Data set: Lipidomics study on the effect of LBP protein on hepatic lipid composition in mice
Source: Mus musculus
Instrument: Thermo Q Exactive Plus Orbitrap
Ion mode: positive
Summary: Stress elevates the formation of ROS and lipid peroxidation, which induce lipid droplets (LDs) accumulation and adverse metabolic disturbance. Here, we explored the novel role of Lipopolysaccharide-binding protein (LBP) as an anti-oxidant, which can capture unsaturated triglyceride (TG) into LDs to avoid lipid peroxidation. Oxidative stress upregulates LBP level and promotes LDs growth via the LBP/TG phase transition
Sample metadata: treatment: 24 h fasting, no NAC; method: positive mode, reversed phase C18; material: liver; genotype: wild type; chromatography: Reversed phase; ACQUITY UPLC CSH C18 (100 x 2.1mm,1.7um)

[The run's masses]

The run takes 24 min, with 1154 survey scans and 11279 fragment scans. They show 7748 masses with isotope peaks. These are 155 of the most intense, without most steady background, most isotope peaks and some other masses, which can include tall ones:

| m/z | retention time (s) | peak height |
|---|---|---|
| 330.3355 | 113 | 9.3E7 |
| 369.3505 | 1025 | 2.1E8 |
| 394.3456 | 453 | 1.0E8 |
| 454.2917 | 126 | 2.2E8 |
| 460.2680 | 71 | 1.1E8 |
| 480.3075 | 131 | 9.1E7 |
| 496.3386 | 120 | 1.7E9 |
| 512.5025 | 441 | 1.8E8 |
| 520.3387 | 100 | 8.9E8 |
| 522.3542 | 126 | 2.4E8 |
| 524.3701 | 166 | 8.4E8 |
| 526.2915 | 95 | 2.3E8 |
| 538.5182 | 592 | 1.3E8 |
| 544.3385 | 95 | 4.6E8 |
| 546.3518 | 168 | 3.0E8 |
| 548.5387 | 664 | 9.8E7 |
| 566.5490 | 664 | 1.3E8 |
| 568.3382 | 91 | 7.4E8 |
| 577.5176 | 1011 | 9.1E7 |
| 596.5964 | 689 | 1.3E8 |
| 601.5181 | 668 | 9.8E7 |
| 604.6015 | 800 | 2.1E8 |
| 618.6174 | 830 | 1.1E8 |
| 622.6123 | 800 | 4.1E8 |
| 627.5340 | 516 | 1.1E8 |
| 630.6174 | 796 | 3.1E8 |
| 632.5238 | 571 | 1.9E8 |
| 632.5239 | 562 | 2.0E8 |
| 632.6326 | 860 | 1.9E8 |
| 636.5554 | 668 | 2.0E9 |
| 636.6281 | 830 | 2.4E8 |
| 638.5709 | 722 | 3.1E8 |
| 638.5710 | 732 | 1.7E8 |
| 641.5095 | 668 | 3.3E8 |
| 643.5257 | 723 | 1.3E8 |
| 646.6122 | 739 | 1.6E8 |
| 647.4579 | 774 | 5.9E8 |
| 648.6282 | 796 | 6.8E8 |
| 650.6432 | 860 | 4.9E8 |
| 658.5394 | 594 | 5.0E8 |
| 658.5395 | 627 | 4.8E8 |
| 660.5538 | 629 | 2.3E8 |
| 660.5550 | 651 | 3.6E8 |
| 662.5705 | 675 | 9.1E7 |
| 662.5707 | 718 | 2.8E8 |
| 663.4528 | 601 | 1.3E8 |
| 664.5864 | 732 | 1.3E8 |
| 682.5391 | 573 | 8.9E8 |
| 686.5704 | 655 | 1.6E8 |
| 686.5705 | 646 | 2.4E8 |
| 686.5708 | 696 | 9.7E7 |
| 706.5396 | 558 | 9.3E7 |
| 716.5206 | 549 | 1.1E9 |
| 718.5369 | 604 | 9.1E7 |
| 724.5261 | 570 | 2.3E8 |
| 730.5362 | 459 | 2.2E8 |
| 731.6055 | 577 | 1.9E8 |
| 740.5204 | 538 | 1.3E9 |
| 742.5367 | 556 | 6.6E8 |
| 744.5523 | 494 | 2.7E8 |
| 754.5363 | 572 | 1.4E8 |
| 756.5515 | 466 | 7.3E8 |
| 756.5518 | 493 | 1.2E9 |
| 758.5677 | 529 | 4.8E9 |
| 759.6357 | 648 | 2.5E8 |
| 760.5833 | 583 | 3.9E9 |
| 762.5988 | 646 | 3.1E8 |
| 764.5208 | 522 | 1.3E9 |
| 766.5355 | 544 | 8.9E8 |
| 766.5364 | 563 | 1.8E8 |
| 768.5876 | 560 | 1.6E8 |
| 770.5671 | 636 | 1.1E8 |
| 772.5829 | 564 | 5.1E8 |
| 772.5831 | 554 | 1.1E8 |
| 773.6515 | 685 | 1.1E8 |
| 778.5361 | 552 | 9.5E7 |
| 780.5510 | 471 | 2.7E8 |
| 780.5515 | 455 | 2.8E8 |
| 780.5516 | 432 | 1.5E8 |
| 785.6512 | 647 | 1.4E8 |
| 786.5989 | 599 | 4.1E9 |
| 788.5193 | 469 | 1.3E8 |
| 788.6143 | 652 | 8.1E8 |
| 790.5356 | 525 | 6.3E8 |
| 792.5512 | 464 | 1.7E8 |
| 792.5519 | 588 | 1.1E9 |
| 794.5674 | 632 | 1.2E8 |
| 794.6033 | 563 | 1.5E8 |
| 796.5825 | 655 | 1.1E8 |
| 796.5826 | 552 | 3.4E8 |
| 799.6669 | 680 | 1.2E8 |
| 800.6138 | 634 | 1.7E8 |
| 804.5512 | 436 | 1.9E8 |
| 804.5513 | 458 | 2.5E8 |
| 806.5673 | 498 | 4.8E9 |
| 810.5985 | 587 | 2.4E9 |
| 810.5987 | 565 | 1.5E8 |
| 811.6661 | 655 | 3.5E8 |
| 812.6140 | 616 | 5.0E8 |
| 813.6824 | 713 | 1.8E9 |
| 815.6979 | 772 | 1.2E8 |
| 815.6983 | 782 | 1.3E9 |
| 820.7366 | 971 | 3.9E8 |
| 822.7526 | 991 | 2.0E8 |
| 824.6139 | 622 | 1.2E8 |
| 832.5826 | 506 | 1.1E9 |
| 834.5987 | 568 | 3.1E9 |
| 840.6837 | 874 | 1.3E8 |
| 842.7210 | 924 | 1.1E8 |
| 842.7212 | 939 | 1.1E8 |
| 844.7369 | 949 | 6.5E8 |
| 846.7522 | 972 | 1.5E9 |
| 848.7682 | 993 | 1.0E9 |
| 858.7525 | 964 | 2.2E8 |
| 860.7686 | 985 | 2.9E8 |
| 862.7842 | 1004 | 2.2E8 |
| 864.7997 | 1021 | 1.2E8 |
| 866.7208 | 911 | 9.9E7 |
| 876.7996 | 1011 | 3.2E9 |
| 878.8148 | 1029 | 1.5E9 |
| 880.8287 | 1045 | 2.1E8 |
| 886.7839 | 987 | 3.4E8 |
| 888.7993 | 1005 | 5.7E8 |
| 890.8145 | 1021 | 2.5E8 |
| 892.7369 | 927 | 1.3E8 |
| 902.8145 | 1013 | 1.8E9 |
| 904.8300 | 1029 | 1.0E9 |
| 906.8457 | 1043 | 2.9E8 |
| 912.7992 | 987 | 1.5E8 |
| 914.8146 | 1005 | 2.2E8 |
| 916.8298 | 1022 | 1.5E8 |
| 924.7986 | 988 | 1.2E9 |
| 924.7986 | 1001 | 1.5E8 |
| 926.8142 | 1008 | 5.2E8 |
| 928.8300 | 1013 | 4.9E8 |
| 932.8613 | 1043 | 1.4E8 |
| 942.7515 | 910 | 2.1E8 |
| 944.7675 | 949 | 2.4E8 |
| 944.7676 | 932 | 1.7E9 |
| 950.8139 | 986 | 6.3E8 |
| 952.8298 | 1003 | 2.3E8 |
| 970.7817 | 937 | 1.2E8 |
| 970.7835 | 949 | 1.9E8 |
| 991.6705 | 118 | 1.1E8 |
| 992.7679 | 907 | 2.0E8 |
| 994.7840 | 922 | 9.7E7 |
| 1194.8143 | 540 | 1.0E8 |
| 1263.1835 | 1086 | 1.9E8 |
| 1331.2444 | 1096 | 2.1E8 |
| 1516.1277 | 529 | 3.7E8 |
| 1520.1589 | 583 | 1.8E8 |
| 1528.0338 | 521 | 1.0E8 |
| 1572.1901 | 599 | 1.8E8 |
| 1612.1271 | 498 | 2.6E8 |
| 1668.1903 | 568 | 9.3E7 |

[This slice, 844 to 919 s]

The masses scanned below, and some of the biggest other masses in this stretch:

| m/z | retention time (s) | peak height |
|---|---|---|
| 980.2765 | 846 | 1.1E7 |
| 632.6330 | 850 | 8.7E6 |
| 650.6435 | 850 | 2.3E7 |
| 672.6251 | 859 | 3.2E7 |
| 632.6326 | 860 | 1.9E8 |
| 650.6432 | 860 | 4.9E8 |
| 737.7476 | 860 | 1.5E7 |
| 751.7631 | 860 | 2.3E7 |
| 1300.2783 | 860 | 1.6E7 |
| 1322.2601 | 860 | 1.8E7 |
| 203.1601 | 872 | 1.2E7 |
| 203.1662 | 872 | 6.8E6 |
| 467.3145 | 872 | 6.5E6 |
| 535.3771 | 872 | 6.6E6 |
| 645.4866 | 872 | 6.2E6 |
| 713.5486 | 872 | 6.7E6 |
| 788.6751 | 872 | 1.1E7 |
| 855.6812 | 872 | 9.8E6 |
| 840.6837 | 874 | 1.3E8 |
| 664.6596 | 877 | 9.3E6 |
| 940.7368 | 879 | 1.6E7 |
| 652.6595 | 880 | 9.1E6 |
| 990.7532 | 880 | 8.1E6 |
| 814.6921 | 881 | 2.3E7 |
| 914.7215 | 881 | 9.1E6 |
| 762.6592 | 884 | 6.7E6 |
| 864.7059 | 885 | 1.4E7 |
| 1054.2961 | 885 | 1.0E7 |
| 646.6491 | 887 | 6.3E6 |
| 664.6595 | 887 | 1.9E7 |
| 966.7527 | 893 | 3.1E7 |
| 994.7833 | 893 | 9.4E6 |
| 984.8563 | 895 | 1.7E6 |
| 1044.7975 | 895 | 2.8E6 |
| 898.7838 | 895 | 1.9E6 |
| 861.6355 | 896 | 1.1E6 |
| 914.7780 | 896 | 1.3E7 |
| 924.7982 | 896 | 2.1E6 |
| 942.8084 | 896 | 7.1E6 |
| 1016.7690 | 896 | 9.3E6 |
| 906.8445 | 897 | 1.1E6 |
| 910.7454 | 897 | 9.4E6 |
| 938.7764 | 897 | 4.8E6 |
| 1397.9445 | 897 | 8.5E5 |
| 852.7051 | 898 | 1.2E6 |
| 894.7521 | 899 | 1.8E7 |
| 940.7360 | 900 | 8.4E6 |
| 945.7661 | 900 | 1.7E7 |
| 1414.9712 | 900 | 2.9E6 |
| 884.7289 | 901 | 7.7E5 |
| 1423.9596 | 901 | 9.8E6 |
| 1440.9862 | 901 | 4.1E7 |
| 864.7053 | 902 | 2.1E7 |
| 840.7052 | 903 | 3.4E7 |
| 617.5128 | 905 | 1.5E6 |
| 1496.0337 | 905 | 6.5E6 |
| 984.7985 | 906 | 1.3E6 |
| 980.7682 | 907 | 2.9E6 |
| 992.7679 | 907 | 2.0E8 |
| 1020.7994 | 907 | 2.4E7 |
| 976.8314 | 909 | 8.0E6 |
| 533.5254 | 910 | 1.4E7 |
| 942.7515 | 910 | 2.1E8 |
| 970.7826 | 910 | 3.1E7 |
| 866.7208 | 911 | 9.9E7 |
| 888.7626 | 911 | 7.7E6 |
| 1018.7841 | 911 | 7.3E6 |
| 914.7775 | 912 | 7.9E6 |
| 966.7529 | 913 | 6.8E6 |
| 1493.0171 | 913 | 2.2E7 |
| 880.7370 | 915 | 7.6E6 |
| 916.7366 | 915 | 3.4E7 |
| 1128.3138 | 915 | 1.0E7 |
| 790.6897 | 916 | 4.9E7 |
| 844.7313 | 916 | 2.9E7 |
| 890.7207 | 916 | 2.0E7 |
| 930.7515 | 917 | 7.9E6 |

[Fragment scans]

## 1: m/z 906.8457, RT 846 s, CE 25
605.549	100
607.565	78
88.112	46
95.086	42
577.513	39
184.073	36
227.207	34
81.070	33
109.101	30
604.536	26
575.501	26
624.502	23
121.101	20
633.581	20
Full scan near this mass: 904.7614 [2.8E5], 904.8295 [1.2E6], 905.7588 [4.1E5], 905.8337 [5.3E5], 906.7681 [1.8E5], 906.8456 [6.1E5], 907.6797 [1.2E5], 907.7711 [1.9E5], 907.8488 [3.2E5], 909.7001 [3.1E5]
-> Formula only (level 4): ion C57H112NO6+; adduct uncertain.
Peak assignments:
  633.581 = C41H77O4+
  607.565 = C39H75O4+
  605.549 = C39H73O4+
  121.101 = C9H13+
  109.101 = C8H13+
  95.086 = C7H11+
  88.112 = C5H14N+
  81.070 = C6H9+

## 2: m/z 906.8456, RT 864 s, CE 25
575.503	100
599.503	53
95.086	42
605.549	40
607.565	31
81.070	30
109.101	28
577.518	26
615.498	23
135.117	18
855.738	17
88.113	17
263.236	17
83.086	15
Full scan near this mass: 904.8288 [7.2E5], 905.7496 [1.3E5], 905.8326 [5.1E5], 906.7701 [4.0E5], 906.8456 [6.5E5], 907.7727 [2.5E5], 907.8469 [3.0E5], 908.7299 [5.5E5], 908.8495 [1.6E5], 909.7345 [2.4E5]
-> Tentative composition C57H112NO6+. Likely class: Glycerolipids.
Peak assignments:
  607.565 = C39H75O4+
  605.549 = C39H73O4+
  577.518 = C37H69O4+
  263.236 = C18H31O+
  135.117 = C10H15+
  109.101 = C8H13+
  95.086 = C7H11+
  83.086 = C6H11+
  81.070 = C6H9+

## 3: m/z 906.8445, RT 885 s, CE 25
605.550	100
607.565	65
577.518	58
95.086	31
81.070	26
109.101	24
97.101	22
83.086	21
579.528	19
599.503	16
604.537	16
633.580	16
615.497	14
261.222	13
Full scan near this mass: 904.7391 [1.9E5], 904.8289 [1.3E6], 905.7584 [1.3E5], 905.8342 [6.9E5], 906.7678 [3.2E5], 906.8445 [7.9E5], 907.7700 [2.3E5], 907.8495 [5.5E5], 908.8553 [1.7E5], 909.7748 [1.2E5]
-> Ion formula C57H112NO6+; adduct and structure open. Likely class: Glycerolipids.
Peak assignments:
  633.580 = C41H77O4+
  607.565 = C39H75O4+
  605.550 = C39H73O4+
  577.518 = C37H69O4+
  261.222 = C18H29O+
  109.101 = C8H13+
  97.101 = C7H13+
  95.086 = C7H11+
  83.086 = C6H11+
  81.070 = C6H9+

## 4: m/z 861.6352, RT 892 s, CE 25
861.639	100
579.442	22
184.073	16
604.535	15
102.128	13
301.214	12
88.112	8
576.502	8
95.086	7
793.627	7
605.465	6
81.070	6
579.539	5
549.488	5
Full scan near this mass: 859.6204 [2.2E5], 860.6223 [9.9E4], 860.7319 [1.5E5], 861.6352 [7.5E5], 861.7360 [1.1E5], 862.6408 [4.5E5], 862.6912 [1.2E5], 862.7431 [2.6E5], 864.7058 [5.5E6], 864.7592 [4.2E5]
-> Low-mass fragments fit 102.128 C6H16N+, 95.086 C7H11+, 88.112 C5H14N+, 81.070 C6H9+. No confident formula. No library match.

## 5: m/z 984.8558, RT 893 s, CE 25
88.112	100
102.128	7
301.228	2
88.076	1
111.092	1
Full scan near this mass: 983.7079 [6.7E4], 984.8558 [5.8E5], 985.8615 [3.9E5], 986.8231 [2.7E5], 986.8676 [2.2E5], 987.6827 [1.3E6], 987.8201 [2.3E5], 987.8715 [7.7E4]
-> Low-mass fragments fit 102.128 C6H16N+, 88.112 C5H14N+. No confident formula. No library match.

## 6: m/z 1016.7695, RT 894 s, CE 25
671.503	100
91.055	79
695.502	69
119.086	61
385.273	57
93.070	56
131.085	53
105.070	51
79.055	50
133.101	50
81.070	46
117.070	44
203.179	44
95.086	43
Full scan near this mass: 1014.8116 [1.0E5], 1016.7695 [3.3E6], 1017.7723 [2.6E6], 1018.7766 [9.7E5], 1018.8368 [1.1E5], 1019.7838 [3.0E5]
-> Ion C67H102NO6+, likely [M+NH4]+ of C67H98O6; structure open. Likely class: Glycerolipids.
Peak assignments:
  695.502 = C47H67O4+
  671.503 = C45H67O4+
  385.273 = C25H37O3+
  203.179 = C15H23+
  133.101 = C10H13+
  131.085 = C10H11+
  119.086 = C9H11+
  117.070 = C9H9+
  105.070 = C8H9+
  95.086 = C7H11+
  93.070 = C7H9+
  91.055 = C7H7+
  81.070 = C6H9+
  79.055 = C6H7+

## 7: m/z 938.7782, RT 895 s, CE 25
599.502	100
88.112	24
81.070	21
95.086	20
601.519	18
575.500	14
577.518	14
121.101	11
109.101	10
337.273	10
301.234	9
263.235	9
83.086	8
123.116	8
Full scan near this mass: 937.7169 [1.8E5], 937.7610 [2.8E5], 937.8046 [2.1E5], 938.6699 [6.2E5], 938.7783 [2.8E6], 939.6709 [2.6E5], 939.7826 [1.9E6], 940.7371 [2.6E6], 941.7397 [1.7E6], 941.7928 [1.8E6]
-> Tentative composition C59H104NO7+. This ion alone may not settle the call.
Peak assignments:
  601.519 = C39H69O4+
  599.502 = C39H67O4+
  577.518 = C37H69O4+
  337.273 = C21H37O3+
  123.116 = C9H15+
  121.101 = C9H13+
  109.101 = C8H13+
  95.086 = C7H11+
  88.112 = C5H14N+
  83.086 = C6H11+
  81.070 = C6H9+

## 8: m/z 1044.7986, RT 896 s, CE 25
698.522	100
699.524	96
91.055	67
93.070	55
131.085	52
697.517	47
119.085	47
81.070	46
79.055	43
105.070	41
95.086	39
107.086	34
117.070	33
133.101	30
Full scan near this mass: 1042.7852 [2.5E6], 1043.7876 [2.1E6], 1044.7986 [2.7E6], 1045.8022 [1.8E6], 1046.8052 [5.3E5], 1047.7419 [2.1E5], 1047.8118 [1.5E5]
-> Low-mass fragments fit 133.101 C10H13+, 131.085 C10H11+, 119.085 C9H11+, 117.070 C9H9+, 107.086 C8H11+, 105.070 C8H9+, 95.086 C7H11+, 93.070 C7H9+, 91.055 C7H7+, 81.070 C6H9+, 79.055 C6H7+. Possible markers: 91.055 (benzyl or tropylium). No confident formula. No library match.

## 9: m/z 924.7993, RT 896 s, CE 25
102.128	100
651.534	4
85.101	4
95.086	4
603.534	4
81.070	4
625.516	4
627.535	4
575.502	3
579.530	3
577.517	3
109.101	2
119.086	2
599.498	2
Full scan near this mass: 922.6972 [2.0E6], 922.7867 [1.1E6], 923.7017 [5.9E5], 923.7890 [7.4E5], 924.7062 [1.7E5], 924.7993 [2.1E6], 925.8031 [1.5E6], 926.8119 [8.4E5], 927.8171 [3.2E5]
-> Ion formula C59H106NO6+; adduct and structure open. Likely class: Glycerolipids.
Peak assignments:
  651.534 = C43H71O4+
  85.101 = C6H13+

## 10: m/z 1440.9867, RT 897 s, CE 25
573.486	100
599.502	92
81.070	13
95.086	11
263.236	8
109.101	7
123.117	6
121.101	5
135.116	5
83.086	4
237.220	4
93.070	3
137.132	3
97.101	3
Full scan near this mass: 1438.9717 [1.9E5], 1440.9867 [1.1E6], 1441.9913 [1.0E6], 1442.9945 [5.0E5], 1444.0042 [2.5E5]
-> Tentative composition C79H144NO17P2+. Much of the strong signal is not assigned to this ion.

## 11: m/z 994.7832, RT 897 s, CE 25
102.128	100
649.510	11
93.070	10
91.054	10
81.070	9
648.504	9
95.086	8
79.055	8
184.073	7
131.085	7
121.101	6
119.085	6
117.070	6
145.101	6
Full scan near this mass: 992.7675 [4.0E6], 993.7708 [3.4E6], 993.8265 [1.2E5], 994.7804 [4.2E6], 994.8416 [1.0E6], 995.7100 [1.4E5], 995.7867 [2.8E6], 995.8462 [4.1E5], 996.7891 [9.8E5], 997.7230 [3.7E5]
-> Ion formula C65H104NO6+; adduct and structure open. Likely class: Glycerolipids.
Peak assignments:
  649.510 = C42H67NO4+•
  145.101 = C11H13+
  131.085 = C10H11+
  121.101 = C9H13+
  119.085 = C9H11+
  117.070 = C9H9+
  95.086 = C7H11+
  93.070 = C7H9+
  91.054 = C7H7+
  81.070 = C6H9+
  79.055 = C6H7+

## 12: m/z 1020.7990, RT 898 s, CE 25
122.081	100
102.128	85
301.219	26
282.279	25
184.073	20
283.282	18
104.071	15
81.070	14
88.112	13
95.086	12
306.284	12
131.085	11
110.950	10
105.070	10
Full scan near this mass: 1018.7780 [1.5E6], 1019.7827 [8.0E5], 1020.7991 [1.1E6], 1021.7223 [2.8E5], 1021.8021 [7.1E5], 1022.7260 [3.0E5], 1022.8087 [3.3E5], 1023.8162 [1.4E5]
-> Low-mass fragments fit 131.085 C10H11+, 122.081 C4H12NO3+, 105.070 C8H9+, 104.071 C4H10NO2+, 102.128 C6H16N+, 95.086 C7H11+, 88.112 C5H14N+, 81.070 C6H9+. No confident formula. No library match.

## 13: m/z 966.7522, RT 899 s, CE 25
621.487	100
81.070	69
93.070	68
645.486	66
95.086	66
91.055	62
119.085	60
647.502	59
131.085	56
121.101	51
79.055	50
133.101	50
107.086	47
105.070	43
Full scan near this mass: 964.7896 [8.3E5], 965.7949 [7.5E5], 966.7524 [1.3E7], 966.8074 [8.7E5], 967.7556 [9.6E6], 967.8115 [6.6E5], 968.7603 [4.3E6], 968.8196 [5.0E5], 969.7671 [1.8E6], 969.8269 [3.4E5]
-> Ion formula C61H101NNaO6+; adduct and structure open. This ion alone may not settle the call.
Peak assignments:
  133.101 = C10H13+
  131.085 = C10H11+
  121.101 = C9H13+
  119.085 = C9H11+
  107.086 = C8H11+
  105.070 = C8H9+
  95.086 = C7H11+
  93.070 = C7H9+
  91.055 = C7H7+
  81.070 = C6H9+
  79.055 = C6H7+

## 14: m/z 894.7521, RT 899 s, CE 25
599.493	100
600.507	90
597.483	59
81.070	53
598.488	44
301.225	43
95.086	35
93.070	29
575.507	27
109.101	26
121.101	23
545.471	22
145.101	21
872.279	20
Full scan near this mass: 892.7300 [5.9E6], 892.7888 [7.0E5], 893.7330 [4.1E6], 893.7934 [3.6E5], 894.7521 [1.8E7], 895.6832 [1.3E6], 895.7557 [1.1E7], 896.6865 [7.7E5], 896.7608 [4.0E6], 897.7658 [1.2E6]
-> Ion formula C57H100NO6+; adduct and structure open. Likely class: Glycerolipids.
Peak assignments:
  599.493 = C38H65NO4+•
  575.507 = C40H65NO+•
  545.471 = C39H61O+
  145.101 = C11H13+
  121.101 = C9H13+
  109.101 = C8H13+
  95.086 = C7H11+
  93.070 = C7H9+
  81.070 = C6H9+

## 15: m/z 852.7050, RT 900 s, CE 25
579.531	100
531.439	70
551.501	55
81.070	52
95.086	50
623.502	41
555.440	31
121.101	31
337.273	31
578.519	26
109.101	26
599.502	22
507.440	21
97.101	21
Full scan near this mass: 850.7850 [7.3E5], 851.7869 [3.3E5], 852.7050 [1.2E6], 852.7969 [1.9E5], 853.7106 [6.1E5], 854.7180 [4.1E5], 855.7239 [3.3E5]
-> triacylglycerol; TG 51:7; C54H90O6; [M+NH4]+.
Peak assignments:
  623.502 = C41H67O4+
  599.502 = C39H67O4+
  555.440 = C36H59O4+
  531.439 = C34H59O4+
  507.440 = C32H59O4+
  337.273 = C21H37O3+
  121.101 = C9H13+
  109.101 = C8H13+
  97.101 = C7H13+
  95.086 = C7H11+
  81.070 = C6H9+

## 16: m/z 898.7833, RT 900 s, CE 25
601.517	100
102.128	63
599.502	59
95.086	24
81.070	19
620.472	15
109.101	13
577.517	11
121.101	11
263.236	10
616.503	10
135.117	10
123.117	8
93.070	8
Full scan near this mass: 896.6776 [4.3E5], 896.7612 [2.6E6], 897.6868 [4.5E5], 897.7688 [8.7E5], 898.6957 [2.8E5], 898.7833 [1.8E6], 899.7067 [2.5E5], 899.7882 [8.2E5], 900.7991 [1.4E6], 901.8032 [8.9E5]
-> Ion formula C55H105NNaO6+; adduct and structure open. This ion alone may not settle the call.
Peak assignments:
  599.502 = C37H68NaO4+
  577.517 = C35H70NaO4+
  263.236 = C18H31O+
  135.117 = C10H15+
  123.117 = C9H15+
  121.101 = C9H13+
  109.101 = C8H13+
  102.128 = C6H16N+
  95.086 = C7H11+
  93.070 = C7H9+
  81.070 = C6H9+

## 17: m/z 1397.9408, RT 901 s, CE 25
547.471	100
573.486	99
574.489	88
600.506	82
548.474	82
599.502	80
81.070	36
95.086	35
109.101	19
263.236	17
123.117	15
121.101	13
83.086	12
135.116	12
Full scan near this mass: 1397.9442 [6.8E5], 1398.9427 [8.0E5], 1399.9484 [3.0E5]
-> Tentative composition C77H139O17P2+. This ion alone may not settle the call. Much of the strong signal is not assigned to this ion.

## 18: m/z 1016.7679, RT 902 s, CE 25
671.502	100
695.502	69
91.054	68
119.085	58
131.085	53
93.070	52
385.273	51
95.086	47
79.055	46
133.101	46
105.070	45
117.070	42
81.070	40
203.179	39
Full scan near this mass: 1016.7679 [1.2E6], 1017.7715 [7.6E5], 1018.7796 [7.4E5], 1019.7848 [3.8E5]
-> Tentative composition C65H103NNaO6+. This ion alone may not settle the call.
Peak assignments:
  203.179 = C15H23+
  133.101 = C10H13+
  131.085 = C10H11+
  119.085 = C9H11+
  117.070 = C9H9+
  105.070 = C8H9+
  95.086 = C7H11+
  93.070 = C7H9+
  91.054 = C7H7+
  81.070 = C6H9+
  79.055 = C6H7+

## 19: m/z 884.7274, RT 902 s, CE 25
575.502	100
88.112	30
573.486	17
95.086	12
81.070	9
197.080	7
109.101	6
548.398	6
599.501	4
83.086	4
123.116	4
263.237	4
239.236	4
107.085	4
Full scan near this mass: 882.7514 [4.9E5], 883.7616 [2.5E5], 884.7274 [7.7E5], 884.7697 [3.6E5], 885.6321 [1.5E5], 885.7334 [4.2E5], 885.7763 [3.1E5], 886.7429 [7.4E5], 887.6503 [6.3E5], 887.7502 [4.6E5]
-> Ion formula C53H99NNaO7+; adduct and structure open. This ion alone may not settle the call.
Peak assignments:
  599.501 = C37H68NaO4+
  109.101 = C8H13+
  95.086 = C7H11+
  88.112 = C5H14N+
  83.086 = C6H11+
  81.070 = C6H9+

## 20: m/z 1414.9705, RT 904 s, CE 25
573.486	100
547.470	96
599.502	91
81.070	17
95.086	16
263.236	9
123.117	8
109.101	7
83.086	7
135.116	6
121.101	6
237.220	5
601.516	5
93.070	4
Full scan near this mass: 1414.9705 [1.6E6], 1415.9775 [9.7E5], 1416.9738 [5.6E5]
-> Tentative composition C77H142NO17P2+. Much of the strong signal is not assigned to this ion.

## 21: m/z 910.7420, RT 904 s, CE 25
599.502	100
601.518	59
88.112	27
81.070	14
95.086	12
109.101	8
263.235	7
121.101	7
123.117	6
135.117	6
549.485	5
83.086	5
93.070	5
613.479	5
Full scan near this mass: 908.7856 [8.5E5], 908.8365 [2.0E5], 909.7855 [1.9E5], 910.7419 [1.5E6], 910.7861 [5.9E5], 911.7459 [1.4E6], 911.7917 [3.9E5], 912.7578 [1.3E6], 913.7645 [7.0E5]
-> Tentative composition C57H100NO7+.
Peak assignments:
  601.518 = C39H69O4+
  599.502 = C39H67O4+
  135.117 = C10H15+
  123.117 = C9H15+
  121.101 = C9H13+
  109.101 = C8H13+
  95.086 = C7H11+
  93.070 = C7H9+
  83.086 = C6H11+
  81.070 = C6H9+

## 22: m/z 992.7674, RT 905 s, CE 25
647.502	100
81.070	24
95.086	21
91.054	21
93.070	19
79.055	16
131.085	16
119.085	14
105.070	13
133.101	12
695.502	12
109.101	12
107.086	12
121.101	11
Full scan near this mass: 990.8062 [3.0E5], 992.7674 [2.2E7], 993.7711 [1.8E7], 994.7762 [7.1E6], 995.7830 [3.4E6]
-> Ion C65H102NO6+, likely [M+NH4]+ of C65H98O6; structure open. Likely class: Glycerolipids.
Peak assignments:
  695.502 = C47H67O4+
  647.502 = C43H67O4+
  133.101 = C10H13+
  131.085 = C10H11+
  121.101 = C9H13+
  119.085 = C9H11+
  109.101 = C8H13+
  107.086 = C8H11+
  105.070 = C8H9+
  95.086 = C7H11+
  93.070 = C7H9+
  91.054 = C7H7+
  81.070 = C6H9+
  79.055 = C6H7+

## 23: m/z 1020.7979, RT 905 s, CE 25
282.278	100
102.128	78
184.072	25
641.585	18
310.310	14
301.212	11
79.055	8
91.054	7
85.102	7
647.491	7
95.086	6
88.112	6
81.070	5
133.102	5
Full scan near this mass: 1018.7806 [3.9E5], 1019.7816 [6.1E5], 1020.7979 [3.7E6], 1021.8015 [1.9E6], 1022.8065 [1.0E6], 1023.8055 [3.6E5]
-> Tentative composition C67H106NO6+. A better scan would help confirm this.
Peak assignments:
  641.585 = C43H77O3+
  310.310 = C20H40NO+
  282.278 = C18H36NO+
  133.102 = C10H13+
  95.086 = C7H11+
  91.054 = C7H7+
  85.102 = C6H13+
  81.070 = C6H9+
  79.055 = C6H7+

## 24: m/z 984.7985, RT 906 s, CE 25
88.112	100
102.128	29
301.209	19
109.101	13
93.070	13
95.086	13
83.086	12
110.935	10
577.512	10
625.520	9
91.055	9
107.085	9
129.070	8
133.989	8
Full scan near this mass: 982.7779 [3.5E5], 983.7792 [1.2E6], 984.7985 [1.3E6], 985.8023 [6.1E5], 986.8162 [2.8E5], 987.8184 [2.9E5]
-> Tentative composition C64H106NO6+.
Peak assignments:
  625.520 = C41H69O4+
  129.070 = C10H9+
  109.101 = C8H13+
  107.085 = C8H11+
  95.086 = C7H11+
  93.070 = C7H9+
  91.055 = C7H7+
  83.086 = C6H11+

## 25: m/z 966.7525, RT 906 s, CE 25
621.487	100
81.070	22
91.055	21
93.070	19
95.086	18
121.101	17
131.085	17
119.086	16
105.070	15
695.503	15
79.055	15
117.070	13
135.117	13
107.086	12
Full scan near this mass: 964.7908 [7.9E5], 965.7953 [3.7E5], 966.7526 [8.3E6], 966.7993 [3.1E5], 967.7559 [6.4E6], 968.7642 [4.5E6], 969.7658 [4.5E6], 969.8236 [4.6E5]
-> Tentative composition C61H101NNaO6+. This ion alone may not settle the call.
Peak assignments:
  695.503 = C45H68NaO4+
  135.117 = C10H15+
  131.085 = C10H11+
  121.101 = C9H13+
  119.086 = C9H11+
  117.070 = C9H9+
  107.086 = C8H11+
  105.070 = C8H9+
  95.086 = C7H11+
  93.070 = C7H9+
  91.055 = C7H7+
  81.070 = C6H9+
  79.055 = C6H7+

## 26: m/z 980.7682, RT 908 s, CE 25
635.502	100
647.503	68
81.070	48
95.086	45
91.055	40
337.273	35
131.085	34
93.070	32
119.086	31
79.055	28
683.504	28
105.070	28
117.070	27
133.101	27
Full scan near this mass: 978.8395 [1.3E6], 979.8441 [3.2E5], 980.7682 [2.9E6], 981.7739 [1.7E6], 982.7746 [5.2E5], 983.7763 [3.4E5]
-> Ion formula C64H102NO6+; adduct and structure open. Likely class: Glycerolipids.
Peak assignments:
  683.504 = C46H67O4+
  647.503 = C43H67O4+
  635.502 = C42H67O4+
  337.273 = C21H37O3+
  133.101 = C10H13+
  131.085 = C10H11+
  119.086 = C9H11+
  117.070 = C9H9+
  105.070 = C8H9+
  95.086 = C7H11+
  93.070 = C7H9+
  91.055 = C7H7+
  81.070 = C6H9+
  79.055 = C6H7+

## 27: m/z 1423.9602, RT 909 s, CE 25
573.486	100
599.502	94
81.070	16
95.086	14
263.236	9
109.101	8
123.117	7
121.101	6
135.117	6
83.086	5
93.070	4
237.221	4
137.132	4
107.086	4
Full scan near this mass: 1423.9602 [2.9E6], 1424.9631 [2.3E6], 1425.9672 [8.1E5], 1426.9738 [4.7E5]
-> Ion formula C79H141O17P2+; adduct and structure open. Much of the strong signal is not assigned to this ion.

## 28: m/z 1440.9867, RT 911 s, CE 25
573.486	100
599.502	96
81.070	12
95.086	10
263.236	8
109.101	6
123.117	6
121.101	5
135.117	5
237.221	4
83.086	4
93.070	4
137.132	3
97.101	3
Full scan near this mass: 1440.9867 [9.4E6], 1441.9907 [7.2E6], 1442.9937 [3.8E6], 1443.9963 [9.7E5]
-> Tentative composition C79H144NO17P2+. Much of the strong signal is not assigned to this ion.

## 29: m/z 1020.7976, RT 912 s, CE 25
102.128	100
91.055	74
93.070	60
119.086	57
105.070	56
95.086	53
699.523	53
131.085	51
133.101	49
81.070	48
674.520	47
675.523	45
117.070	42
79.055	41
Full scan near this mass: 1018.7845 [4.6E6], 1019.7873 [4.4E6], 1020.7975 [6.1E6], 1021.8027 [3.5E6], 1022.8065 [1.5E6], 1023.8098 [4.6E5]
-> Tentative composition C67H106NO6+.
Peak assignments:
  699.523 = C46H69NO4+•
  675.523 = C44H69NO4+•
  133.101 = C10H13+
  131.085 = C10H11+
  119.086 = C9H11+
  117.070 = C9H9+
  105.070 = C8H9+
  95.086 = C7H11+
  93.070 = C7H9+
  91.055 = C7H7+
  81.070 = C6H9+
  79.055 = C6H7+

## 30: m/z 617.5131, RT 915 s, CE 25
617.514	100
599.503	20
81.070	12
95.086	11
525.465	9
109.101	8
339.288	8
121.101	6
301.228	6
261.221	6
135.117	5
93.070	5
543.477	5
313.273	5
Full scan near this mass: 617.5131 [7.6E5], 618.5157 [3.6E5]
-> Tentative composition C39H69O5+.
Peak assignments:
  617.514 = C39H69O5+ precursor
  599.503 = C39H67O4+ loss of H2O
  543.477 = C36H63O3+ loss of C3H6O2
  313.273 = C19H37O3+
  261.221 = C18H29O+
  135.117 = C10H15+
  121.101 = C9H13+
  109.101 = C8H13+
  95.086 = C7H11+
  93.070 = C7H9+
  81.070 = C6H9+

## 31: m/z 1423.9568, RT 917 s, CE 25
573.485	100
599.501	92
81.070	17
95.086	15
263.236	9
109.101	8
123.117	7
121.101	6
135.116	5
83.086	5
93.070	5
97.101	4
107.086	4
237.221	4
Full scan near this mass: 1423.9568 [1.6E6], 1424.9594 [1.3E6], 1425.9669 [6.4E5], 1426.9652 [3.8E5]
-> Ion formula C79H141O17P2+; adduct and structure open. Much of the strong signal is not assigned to this ion.

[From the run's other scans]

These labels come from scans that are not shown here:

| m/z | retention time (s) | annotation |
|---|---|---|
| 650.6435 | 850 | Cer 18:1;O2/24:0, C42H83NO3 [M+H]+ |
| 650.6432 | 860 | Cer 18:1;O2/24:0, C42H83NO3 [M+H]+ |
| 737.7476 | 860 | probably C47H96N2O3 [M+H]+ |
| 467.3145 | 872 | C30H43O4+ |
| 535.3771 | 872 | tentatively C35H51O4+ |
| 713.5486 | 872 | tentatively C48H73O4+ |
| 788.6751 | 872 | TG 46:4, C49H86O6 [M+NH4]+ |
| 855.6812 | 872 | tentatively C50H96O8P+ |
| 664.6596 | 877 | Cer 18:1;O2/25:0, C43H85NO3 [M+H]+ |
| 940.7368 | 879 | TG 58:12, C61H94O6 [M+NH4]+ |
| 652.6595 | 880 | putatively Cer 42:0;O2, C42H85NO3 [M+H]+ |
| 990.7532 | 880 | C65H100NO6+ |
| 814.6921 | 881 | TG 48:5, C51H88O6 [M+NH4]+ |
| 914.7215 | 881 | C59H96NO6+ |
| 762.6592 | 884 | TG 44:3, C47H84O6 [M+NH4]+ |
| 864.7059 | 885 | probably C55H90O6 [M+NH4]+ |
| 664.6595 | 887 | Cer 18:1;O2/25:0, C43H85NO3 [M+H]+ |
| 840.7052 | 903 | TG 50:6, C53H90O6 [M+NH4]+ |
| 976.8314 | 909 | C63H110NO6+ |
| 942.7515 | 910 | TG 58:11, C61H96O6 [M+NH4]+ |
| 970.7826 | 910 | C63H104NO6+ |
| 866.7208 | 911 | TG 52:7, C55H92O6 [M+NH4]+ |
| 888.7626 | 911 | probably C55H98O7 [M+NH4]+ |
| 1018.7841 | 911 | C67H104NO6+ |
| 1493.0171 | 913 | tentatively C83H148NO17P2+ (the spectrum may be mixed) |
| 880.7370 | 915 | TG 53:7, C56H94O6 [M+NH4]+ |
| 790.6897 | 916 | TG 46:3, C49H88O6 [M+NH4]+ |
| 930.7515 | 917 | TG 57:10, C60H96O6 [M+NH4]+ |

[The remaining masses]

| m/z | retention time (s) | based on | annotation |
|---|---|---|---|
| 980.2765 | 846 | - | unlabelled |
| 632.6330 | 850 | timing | probably [M+H-H2O]+ of the molecule that gives 650.6435 (Cer 18:1;O2/24:0) |
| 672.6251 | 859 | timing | probably [M+Na]+ of the molecule that gives 650.6432 (Cer 18:1;O2/24:0) |
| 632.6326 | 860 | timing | probably [M+H-H2O]+ of the molecule that gives 650.6432 (Cer 18:1;O2/24:0) |
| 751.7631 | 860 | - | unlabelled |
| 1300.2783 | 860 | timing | probably [2M+H]+ of the molecule that gives 650.6432 (Cer 18:1;O2/24:0) |
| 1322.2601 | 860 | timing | probably [2M+Na]+ of the molecule that gives 650.6432 (Cer 18:1;O2/24:0) |
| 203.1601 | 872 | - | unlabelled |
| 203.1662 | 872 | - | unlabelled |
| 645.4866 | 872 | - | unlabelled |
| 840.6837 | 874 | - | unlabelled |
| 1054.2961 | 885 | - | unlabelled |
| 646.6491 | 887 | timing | probably [M+H-H2O]+ of the molecule that gives 664.6595 (Cer 18:1;O2/25:0) |
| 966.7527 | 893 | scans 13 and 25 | probably C61H101NNaO6+ |
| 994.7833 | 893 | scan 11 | C65H104NO6+ |
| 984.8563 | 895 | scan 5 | unlabelled |
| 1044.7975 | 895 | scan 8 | unlabelled |
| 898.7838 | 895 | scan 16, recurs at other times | probably C55H105NNaO6+ (perhaps background, or a peak's tail) |
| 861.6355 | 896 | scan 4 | unlabelled |
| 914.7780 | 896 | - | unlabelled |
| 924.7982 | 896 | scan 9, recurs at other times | C59H106NO6+ (perhaps background, or a peak's tail) |
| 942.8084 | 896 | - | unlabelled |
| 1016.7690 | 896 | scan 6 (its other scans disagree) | probably C67H98O6 [M+NH4]+ |
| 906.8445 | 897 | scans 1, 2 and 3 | C57H112NO6+ |
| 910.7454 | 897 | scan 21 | tentatively C57H100NO7+ |
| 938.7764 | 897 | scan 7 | tentatively C59H104NO7+ |
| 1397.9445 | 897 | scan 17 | tentatively C77H139O17P2+ (the spectrum may be mixed) |
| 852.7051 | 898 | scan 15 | TG 51:7, C54H90O6 [M+NH4]+ |
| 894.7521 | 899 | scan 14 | C57H100NO6+ |
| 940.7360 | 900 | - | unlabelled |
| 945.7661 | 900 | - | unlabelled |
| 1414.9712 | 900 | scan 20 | tentatively C77H142NO17P2+ (the spectrum may be mixed) |
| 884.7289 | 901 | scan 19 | probably C53H99NNaO7+ |
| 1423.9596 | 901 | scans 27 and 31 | probably C79H141O17P2+ (the spectrum may be mixed) |
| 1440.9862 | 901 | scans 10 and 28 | tentatively C79H144NO17P2+ (the spectrum may be mixed) |
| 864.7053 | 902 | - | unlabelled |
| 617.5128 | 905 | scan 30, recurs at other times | tentatively C39H69O5+ (perhaps background, or a peak's tail) |
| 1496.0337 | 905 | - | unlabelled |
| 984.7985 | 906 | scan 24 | tentatively C64H106NO6+ |
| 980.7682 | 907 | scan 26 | C64H102NO6+ |
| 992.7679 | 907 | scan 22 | probably C65H98O6 [M+NH4]+ |
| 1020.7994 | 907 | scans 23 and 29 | tentatively C67H106NO6+ |
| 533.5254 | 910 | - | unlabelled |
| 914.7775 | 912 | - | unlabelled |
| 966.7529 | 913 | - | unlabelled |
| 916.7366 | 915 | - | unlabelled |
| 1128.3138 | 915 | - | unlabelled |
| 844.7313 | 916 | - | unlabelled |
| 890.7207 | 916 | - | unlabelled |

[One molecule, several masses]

- At 850 s, 2 masses probably come from one molecule, Cer 18:1;O2/24:0 (C42H83NO3): 650.6435 [M+H]+ and 632.6330 [M+H-H2O]+.
- At 860 s, 5 masses probably come from one molecule, Cer 18:1;O2/24:0 (C42H83NO3): 650.6432 [M+H]+, 672.6251 [M+Na]+, 632.6326 [M+H-H2O]+, 1300.2783 [2M+H]+ and 1322.2601 [2M+Na]+.
- At 887 s, 2 masses probably come from one molecule, Cer 18:1;O2/25:0 (C43H85NO3): 664.6595 [M+H]+ and 646.6491 [M+H-H2O]+.